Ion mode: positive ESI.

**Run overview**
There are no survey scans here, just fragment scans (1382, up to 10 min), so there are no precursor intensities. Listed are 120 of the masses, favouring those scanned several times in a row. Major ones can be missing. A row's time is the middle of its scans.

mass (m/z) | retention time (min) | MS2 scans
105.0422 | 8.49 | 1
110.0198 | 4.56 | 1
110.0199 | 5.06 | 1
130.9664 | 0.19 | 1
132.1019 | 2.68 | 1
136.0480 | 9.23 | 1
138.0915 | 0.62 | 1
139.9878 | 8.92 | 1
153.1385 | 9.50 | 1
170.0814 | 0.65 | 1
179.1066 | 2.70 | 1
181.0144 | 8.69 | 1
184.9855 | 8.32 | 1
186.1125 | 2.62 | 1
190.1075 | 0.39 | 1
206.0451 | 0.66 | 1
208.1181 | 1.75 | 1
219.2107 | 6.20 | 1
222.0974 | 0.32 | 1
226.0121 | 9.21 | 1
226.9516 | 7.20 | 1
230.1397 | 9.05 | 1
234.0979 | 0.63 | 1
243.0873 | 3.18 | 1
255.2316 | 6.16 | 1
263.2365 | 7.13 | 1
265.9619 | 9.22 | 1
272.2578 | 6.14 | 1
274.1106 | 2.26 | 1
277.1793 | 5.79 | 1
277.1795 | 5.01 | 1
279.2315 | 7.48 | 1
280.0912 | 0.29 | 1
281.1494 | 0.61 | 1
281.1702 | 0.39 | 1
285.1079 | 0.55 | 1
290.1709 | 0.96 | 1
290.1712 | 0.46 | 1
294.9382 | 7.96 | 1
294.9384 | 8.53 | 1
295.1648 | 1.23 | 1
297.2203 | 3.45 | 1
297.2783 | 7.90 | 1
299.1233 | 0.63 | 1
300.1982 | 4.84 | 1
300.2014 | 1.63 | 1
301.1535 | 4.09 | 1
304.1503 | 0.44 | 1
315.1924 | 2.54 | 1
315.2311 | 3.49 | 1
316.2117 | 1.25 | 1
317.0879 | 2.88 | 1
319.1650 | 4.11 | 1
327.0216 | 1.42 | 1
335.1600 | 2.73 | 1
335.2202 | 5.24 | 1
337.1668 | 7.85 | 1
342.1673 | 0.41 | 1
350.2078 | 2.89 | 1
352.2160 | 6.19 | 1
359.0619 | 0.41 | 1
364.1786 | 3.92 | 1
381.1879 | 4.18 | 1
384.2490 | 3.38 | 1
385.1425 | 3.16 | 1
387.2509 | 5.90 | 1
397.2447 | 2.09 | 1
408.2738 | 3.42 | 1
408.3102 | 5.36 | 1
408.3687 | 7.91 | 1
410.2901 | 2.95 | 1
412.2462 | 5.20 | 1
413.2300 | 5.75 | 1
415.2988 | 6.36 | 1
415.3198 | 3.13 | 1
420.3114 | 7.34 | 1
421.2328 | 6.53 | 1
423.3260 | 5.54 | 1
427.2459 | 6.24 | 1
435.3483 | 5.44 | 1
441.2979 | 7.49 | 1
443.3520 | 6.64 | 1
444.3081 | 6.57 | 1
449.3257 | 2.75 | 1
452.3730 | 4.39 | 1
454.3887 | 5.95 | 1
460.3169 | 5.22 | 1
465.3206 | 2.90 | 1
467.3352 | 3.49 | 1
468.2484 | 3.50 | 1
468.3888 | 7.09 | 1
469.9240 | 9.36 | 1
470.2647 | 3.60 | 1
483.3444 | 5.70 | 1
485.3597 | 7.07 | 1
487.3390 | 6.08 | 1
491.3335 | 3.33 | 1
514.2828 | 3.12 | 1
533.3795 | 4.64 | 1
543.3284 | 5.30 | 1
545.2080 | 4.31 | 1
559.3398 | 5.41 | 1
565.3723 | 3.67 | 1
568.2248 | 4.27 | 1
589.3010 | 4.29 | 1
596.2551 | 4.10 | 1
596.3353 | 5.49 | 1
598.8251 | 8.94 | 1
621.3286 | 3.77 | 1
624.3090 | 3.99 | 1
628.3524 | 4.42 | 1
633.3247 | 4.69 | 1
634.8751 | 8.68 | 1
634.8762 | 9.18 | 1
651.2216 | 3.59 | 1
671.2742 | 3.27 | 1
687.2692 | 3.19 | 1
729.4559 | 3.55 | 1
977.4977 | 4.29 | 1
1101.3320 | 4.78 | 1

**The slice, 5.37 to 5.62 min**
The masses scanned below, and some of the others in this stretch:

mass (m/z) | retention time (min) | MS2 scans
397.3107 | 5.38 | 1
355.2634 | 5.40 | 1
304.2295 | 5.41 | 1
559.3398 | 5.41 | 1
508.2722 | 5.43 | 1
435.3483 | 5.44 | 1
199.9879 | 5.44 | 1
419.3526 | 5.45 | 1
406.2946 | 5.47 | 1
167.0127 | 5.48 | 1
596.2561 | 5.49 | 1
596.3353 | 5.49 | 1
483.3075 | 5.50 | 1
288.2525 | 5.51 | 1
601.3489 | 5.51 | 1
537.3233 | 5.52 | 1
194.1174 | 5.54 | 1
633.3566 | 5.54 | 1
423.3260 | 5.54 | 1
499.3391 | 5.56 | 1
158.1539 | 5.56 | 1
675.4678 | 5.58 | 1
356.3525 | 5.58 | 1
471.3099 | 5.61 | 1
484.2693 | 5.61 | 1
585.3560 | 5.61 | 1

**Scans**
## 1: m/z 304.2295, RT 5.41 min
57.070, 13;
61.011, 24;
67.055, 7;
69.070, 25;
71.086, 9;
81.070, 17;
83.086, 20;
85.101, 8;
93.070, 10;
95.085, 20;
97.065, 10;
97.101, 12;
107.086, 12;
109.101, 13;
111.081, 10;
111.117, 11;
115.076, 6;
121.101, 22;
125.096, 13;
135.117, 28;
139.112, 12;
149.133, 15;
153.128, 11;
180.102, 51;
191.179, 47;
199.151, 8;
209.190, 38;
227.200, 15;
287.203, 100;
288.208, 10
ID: Ion formula C16H34NO2S+; adduct and structure open. Confidence 0.92.
Peak assignments: 57.070 C4H9+; 61.011 C2H5S+; 67.055 C5H7+; 69.070 C5H9+; 71.086 C5H11+; 81.070 C6H9+; 83.086 C6H11+; 85.101 C6H13+; 93.070 C7H9+; 95.085 C7H11+; 97.065 C6H9O+; 97.101 C7H13+; 107.086 C8H11+; 109.101 C8H13+; 111.081 C7H11O+; 111.117 C8H15+; 115.076 C6H11O2+; 121.101 C9H13+; 125.096 C8H13O+; 135.117 C10H15+; 139.112 C9H15O+; 149.133 C11H17+; 153.128 C10H17O+; 191.179 C14H23+; 199.151 C12H23S+; 209.190 C14H25O+; 227.200 C14H27O2+ (C2H7NS lost); 287.203 C16H31O2S+ (NH3 lost)

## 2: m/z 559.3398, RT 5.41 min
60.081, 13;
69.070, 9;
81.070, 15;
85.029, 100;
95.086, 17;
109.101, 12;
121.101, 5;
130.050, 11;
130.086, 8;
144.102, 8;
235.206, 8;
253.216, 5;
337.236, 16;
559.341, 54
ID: Small ions: 144.102 C7H14NO2+, 130.086 C6H12NO2+, 130.050 C5H8NO3+, 121.101 C9H13+, 109.101 C8H13+, 95.086 C7H11+, 85.029 C4H5O2+, 81.070 C6H9+, 69.070 C5H9+, 60.081 C3H10N+. Commonly read as 85.029 (the acylcarnitine marker), though other structures fit. Formula candidates: C31H47N2O7+ 0.09. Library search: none.

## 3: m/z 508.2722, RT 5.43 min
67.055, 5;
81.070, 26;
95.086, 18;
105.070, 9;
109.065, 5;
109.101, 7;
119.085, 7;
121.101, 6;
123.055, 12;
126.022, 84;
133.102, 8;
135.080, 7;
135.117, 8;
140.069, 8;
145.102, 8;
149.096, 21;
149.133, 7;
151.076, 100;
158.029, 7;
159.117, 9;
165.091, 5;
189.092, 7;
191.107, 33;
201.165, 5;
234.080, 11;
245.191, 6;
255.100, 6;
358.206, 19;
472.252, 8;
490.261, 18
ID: C27H42NO6S+; most likely C27H41NO6S as [M+H]+. No structure assigned. Confidence 0.82. Class: Prenol lipids. A better scan would help confirm this.
Ranked candidates for C27H41NO6S [M+H]+: CC(=CCCC1(C)CCc2cc(O)c(C)c(C)c2O1)CCC=C(C)CCC(=O)NCCS(=O)(=O)O (in silico), p=0.17; not listed, p=0.83
Peak assignments: 67.055 C5H7+; 81.070 C6H9+; 95.086 C7H11+; 105.070 C8H9+; 109.065 C7H9O+; 109.101 C8H13+; 119.085 C9H11+; 121.101 C9H13+; 126.022 C2H8NO3S+; 133.102 C10H13+; 135.080 C9H11O+; 135.117 C10H15+; 145.102 C11H13+; 149.096 C10H13O+; 149.133 C11H17+; 151.076 C9H11O2+; 159.117 C12H15+; 165.091 C10H13O2+; 189.092 C12H13O2+; 191.107 C12H15O2+; 201.165 C15H21+; 234.080 C9H16NO4S+; 245.191 C17H25O+; 358.206 C18H32NO4S+; 472.252 C27H38NO4S+ (2 H2O lost); 490.261 C27H40NO5S+ (H2O lost)

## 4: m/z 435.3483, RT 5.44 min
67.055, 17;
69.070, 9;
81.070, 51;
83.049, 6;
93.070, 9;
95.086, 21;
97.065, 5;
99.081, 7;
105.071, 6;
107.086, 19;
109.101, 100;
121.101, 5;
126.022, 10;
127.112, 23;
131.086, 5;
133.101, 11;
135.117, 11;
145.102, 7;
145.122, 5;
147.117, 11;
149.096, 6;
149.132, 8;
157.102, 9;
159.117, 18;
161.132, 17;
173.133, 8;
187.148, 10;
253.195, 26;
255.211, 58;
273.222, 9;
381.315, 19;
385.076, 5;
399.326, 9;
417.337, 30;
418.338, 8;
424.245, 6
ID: C27H47O4+; most likely C27H46O4 as [M+H]+. No structure assigned. Confidence 0.80.
Peak assignments: 67.055 C5H7+; 69.070 C5H9+; 81.070 C6H9+; 83.049 C5H7O+; 93.070 C7H9+; 95.086 C7H11+; 97.065 C6H9O+; 99.081 C6H11O+; 105.071 C8H9+; 107.086 C8H11+; 109.101 C8H13+; 121.101 C9H13+; 127.112 C8H15O+; 131.086 C10H11+; 133.101 C10H13+; 135.117 C10H15+; 145.102 C11H13+; 145.122 C8H17O2+; 147.117 C11H15+; 149.096 C10H13O+; 149.132 C11H17+; 157.102 C12H13+; 159.117 C12H15+; 161.132 C12H17+; 173.133 C13H17+; 187.148 C14H19+; 273.222 C19H29O+; 381.315 C27H41O+ (3 H2O lost); 399.326 C27H43O2+ (2 H2O lost); 417.337 C27H45O3+ (H2O lost)

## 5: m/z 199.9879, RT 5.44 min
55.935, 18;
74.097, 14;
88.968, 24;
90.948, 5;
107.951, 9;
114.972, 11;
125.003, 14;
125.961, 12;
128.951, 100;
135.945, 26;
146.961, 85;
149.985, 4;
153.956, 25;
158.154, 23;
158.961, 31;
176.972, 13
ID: Reads as inorganic or metal-containing ion. Confidence 0.80.

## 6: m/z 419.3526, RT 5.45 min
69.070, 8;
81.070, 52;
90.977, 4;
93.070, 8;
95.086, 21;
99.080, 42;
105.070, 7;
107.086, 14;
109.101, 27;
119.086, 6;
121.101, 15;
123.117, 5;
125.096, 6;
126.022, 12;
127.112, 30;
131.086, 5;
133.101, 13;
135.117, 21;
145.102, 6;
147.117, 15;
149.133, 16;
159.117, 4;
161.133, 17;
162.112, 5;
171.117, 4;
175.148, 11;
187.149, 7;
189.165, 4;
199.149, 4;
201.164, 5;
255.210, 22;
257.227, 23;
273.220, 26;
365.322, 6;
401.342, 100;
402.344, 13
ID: C27H47O3+; most likely C27H46O3 as [M+H]+. No structure assigned. Confidence 0.80.
Peak assignments: 69.070 C5H9+; 81.070 C6H9+; 93.070 C7H9+; 95.086 C7H11+; 99.080 C6H11O+; 105.070 C8H9+; 107.086 C8H11+; 109.101 C8H13+; 119.086 C9H11+; 121.101 C9H13+; 123.117 C9H15+; 125.096 C8H13O+; 127.112 C8H15O+; 131.086 C10H11+; 133.101 C10H13+; 135.117 C10H15+; 145.102 C11H13+; 147.117 C11H15+; 149.133 C11H17+; 159.117 C12H15+; 161.133 C12H17+; 171.117 C13H15+; 175.148 C13H19+; 187.149 C14H19+; 189.165 C14H21+; 199.149 C15H19+; 201.164 C15H21+; 257.227 C19H29+; 273.220 C19H29O+; 365.322 C27H41+ (3 H2O lost); 401.342 C27H45O2+ (H2O lost)

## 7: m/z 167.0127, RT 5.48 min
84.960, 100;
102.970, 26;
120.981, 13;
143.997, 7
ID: Reads as inorganic or metal-containing ion. Confidence 0.80.

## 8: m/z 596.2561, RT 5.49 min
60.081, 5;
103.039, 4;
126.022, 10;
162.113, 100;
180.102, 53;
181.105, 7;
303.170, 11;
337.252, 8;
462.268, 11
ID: C26H46NO10S2+; most likely C26H45NO10S2 as [M+H]+. No structure assigned. Confidence 0.72.
Ranked candidates for C26H45NO10S2 [M+H]+: 3-Sulfocholyltaurine, CC(CCC(=O)NCCS(=O)(=O)O)C1CCC2C3C(O)CC4CC(OS(=O)(=O)O)CCC4(C)C3CC(O)C12C, p=0.27; CC(CCC(=O)NCCS(=O)(=O)O)C1CCC2C3C(OS(=O)(=O)O)CC4CC(O)CCC4(C)C3CC(O)C12C, p=0.03; not listed, p=0.70
Peak assignments: 60.081 C3H10N+; 103.039 C4H7O3+; 126.022 C2H8NO3S+; 162.113 C7H16NO3+; 180.102 C10H14NO2+; 337.252 C24H33O+; 462.268 C22H40NO9+

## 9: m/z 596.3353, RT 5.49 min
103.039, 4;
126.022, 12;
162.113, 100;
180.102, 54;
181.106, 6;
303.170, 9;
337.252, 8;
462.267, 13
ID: Tentative composition C31H48NO10+. The selected precursor is its M+2 isotope peak. Confidence 0.51.

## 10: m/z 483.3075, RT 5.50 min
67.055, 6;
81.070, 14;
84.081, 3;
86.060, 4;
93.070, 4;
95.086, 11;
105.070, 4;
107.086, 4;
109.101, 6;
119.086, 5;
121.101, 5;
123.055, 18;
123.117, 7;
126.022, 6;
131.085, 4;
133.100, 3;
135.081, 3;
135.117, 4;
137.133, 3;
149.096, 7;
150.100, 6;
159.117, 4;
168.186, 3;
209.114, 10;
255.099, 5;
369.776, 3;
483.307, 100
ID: Small ions: 159.117 C12H15+, 137.133 C10H17+, 135.117 C10H15+, 135.081 C9H11O+, 131.085 C10H11+, 123.117 C9H15+, 123.055 C6H7N2O+, 121.101 C9H13+, 119.086 C9H11+, 109.101 C8H13+, 107.086 C8H11+, 105.070 C8H9+, 95.086 C7H11+, 93.070 C7H9+, 86.060 C4H8NO+, 84.081 C5H10N+, 81.070 C6H9+, 67.055 C5H7+. Commonly read as 84.081 (lysine or pipecolate immonium), though other structures fit. Formula candidates: C25H43N2O7+ 0.20. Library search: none.

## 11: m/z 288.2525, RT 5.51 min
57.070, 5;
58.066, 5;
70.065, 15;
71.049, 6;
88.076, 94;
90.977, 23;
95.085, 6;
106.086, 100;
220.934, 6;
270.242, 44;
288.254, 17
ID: [M+H]+ of C16H33NO3. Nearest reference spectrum Lauryl diethanolamide, C(=O)(CCCCCCCCCCC)N(CCO)CCO; the fit is partial, so an isomer is as likely. The spectrum does not place double bonds or branches.
Peak assignments: 57.070 C4H9+; 70.065 C4H8N+; 88.076 C4H10NO+; 95.085 C7H11+; 106.086 C4H12NO2+; 270.242 C16H32NO2+ (H2O lost); 288.254 C16H34NO3+ precursor

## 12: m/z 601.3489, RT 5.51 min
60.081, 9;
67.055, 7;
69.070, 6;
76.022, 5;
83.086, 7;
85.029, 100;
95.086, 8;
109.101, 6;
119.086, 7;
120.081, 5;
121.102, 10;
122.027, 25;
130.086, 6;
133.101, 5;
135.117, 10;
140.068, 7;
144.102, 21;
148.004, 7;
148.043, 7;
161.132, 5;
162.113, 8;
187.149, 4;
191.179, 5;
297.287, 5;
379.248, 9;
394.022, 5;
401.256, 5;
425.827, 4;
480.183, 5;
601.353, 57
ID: Small ions: 162.113 C7H16NO3+, 161.132 C12H17+, 144.102 C7H14NO2+, 135.117 C10H15+, 133.101 C10H13+, 121.102 C9H13+, 120.081 C8H10N+, 119.086 C9H11+, 109.101 C8H13+, 95.086 C7H11+, 85.029 C4H5O2+, 83.086 C6H11+, 69.070 C5H9+, 67.055 C5H7+, 60.081 C3H10N+. Commonly read as 85.029 (the acylcarnitine marker), though other structures fit. No confident formula. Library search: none.

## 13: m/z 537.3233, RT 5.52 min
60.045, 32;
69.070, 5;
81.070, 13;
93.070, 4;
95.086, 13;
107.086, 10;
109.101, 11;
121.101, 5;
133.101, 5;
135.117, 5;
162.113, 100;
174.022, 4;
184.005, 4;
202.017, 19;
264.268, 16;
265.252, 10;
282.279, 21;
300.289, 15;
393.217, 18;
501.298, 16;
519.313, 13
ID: Precursor loses H2O to 519.313. Small ions: 109.101 C8H13+, 107.086 C8H11+, 95.086 C7H11+, 81.070 C6H9+, 60.045 C2H6NO+. No confident formula. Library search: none.

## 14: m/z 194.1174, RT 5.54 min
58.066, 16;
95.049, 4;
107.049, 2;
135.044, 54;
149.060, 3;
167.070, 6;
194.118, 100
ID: Tentatively (4-carboxyphenyl)methyl-trimethylazanium, C[N+](C)(C)Cc1ccc(C(=O)O)cc1 (C11H16NO2, [M]+). Confidence 0.56.
Ranked candidates for C11H16NO2 [M]+: (4-carboxyphenyl)methyl-trimethylazanium, C[N+](C)(C)Cc1ccc(C(=O)O)cc1, p=0.56; (3-carboxyphenyl)methyl-trimethylazanium, C[N+](C)(C)Cc1cccc(C(=O)O)c1, p=0.06; not listed, p=0.38
Peak assignments: 58.066 C3H8N+; 95.049 C6H7O+ (C5H9NO lost); 107.049 C7H7O+ (C4H9NO lost); 135.044 C8H7O2+ (C3H9N lost); 149.060 C9H9O2+ (C2H7N lost); 194.118 C11H16NO2+ precursor

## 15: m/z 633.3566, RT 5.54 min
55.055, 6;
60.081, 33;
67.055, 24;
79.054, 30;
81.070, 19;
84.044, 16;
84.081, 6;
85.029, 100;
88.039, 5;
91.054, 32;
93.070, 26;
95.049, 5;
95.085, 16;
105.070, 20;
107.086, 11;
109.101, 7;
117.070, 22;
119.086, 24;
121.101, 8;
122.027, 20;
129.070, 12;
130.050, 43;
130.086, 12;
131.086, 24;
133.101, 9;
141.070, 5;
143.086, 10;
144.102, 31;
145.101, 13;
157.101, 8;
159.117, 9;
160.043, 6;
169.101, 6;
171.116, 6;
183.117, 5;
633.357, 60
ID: Small ions: 171.116 C13H15+, 169.101 C13H13+, 159.117 C12H15+, 157.101 C12H13+, 145.101 C11H13+, 144.102 C7H14NO2+, 143.086 C11H11+, 141.070 C11H9+, 133.101 C10H13+, 131.086 C10H11+, 130.050 C5H8NO3+, 129.070 C10H9+, 121.101 C9H13+, 119.086 C9H11+, 117.070 C9H9+, 109.101 C8H13+, 107.086 C8H11+, 105.070 C8H9+, 95.085 C7H11+, 93.070 C7H9+, 91.054 C7H7+, 88.039 C3H6NO2+, 85.029 C4H5O2+, 84.081 C5H10N+, 84.044 C4H6NO+, 81.070 C6H9+, 79.054 C6H7+, 67.055 C5H7+, 60.081 C3H10N+, 55.055 C4H7+. Commonly read as 91.054 (benzyl or tropylium), 85.029 (the acylcarnitine marker), 84.044 (glutamate or glutamine fragment), though other structures fit. Formula candidates: C34H53N2O7S+ 0.15. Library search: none.

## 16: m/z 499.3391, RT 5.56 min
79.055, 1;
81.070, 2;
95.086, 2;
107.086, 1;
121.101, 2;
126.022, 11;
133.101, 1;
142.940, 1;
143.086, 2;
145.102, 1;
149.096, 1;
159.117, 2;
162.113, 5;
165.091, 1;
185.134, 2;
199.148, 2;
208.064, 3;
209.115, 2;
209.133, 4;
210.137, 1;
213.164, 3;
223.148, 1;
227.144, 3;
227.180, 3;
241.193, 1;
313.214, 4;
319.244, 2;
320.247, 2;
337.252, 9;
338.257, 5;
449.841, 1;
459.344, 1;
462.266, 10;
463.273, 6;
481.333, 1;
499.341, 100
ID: Tentative composition C29H48NaO5+. Confidence 0.54.
Peak assignments: 79.055 C6H7+; 81.070 C6H9+; 95.086 C7H11+; 107.086 C8H11+; 121.101 C9H13+; 133.101 C10H13+; 143.086 C11H11+; 145.102 C11H13+; 149.096 C10H13O+; 159.117 C12H15+; 165.091 C10H13O2+; 185.134 C14H17+; 199.148 C15H19+; 209.115 C10H18NaO3+; 209.133 C16H17+; 213.164 C16H21+; 223.148 C17H19+; 227.144 C16H19O+; 227.180 C17H23+; 313.214 C19H30NaO2+; 337.252 C22H34NaO+; 338.257 C22H35NaO+•; 499.341 C29H48NaO5+ precursor

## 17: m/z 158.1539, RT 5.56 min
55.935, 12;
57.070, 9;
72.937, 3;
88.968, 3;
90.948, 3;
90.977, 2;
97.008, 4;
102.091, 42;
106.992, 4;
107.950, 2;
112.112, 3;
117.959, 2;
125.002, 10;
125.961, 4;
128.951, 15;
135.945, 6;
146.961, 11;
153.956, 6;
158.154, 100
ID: C9H20NO+; most likely C9H19NO as [M+H]+. No structure assigned.

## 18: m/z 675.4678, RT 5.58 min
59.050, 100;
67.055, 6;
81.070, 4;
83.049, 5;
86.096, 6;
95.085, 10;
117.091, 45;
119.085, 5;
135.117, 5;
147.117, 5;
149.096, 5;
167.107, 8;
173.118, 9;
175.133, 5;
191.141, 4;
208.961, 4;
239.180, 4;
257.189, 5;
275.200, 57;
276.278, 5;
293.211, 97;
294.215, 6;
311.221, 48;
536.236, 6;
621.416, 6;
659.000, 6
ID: Small ions: 173.118 C9H17O3+, 147.117 C11H15+, 135.117 C10H15+, 95.085 C7H11+, 86.096 C5H12N+, 67.055 C5H7+, 59.050 C3H7O+. No confident formula. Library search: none.

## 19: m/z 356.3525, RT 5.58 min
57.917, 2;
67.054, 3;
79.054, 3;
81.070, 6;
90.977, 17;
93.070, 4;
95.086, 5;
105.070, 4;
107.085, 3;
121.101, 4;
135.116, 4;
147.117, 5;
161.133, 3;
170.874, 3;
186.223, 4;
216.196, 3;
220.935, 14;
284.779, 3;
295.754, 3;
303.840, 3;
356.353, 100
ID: C22H46NO2+; most likely C22H46NO2 as [M]+. No structure assigned. Confidence 0.82.
Ranked candidates for C22H46NO2 [M]+: CCCCCCCCCC[N+](C)(C)CCCCCCCCCC(=O)O (in silico), p=0.12; not listed, p=0.88
Peak assignments: 67.054 C5H7+; 79.054 C6H7+; 81.070 C6H9+; 93.070 C7H9+; 95.086 C7H11+; 105.070 C8H9+; 107.085 C8H11+; 121.101 C9H13+; 135.116 C10H15+; 147.117 C11H15+; 161.133 C12H17+; 186.223 C12H28N+; 216.196 C12H26NO2+; 356.353 C22H46NO2+ precursor

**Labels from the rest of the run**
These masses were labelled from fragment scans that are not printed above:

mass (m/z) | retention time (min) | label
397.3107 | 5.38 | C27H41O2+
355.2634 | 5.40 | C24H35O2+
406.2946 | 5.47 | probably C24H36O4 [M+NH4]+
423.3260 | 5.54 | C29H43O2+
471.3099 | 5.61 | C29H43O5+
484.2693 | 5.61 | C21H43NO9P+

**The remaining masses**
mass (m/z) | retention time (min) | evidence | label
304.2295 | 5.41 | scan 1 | C16H34NO2S+
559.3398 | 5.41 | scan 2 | unassigned
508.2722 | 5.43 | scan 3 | probably C27H41NO6S [M+H]+
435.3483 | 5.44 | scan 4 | probably C27H46O4 [M+H]+
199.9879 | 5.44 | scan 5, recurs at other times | probably an inorganic or metal-containing ion (perhaps background, or a peak's tail)
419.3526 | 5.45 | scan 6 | probably C27H46O3 [M+H]+
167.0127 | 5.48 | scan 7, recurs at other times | probably an inorganic or metal-containing ion (perhaps background, or a peak's tail)
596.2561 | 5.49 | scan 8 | probably C26H45NO10S2 [M+H]+
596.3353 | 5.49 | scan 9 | perhaps an isotope peak of C31H48NO10+
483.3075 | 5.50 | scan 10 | unassigned
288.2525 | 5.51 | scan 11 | tentatively Lauryl diethanolamide or an isomer, C16H33NO3 [M+H]+, usually a lab contaminant
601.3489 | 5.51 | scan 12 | unassigned
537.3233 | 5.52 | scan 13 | unassigned
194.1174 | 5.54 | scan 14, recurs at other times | tentatively (4-carboxyphenyl)methyl-trimethylazanium, C11H16NO2 [M]+, usually a lab contaminant (perhaps background, or a peak's tail)
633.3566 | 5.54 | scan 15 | unassigned
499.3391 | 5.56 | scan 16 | tentatively C29H48NaO5+
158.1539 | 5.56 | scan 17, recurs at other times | probably C9H19NO [M+H]+ (perhaps background, or a peak's tail)
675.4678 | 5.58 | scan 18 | unassigned
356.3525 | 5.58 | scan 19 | probably C22H46NO2 [M]+
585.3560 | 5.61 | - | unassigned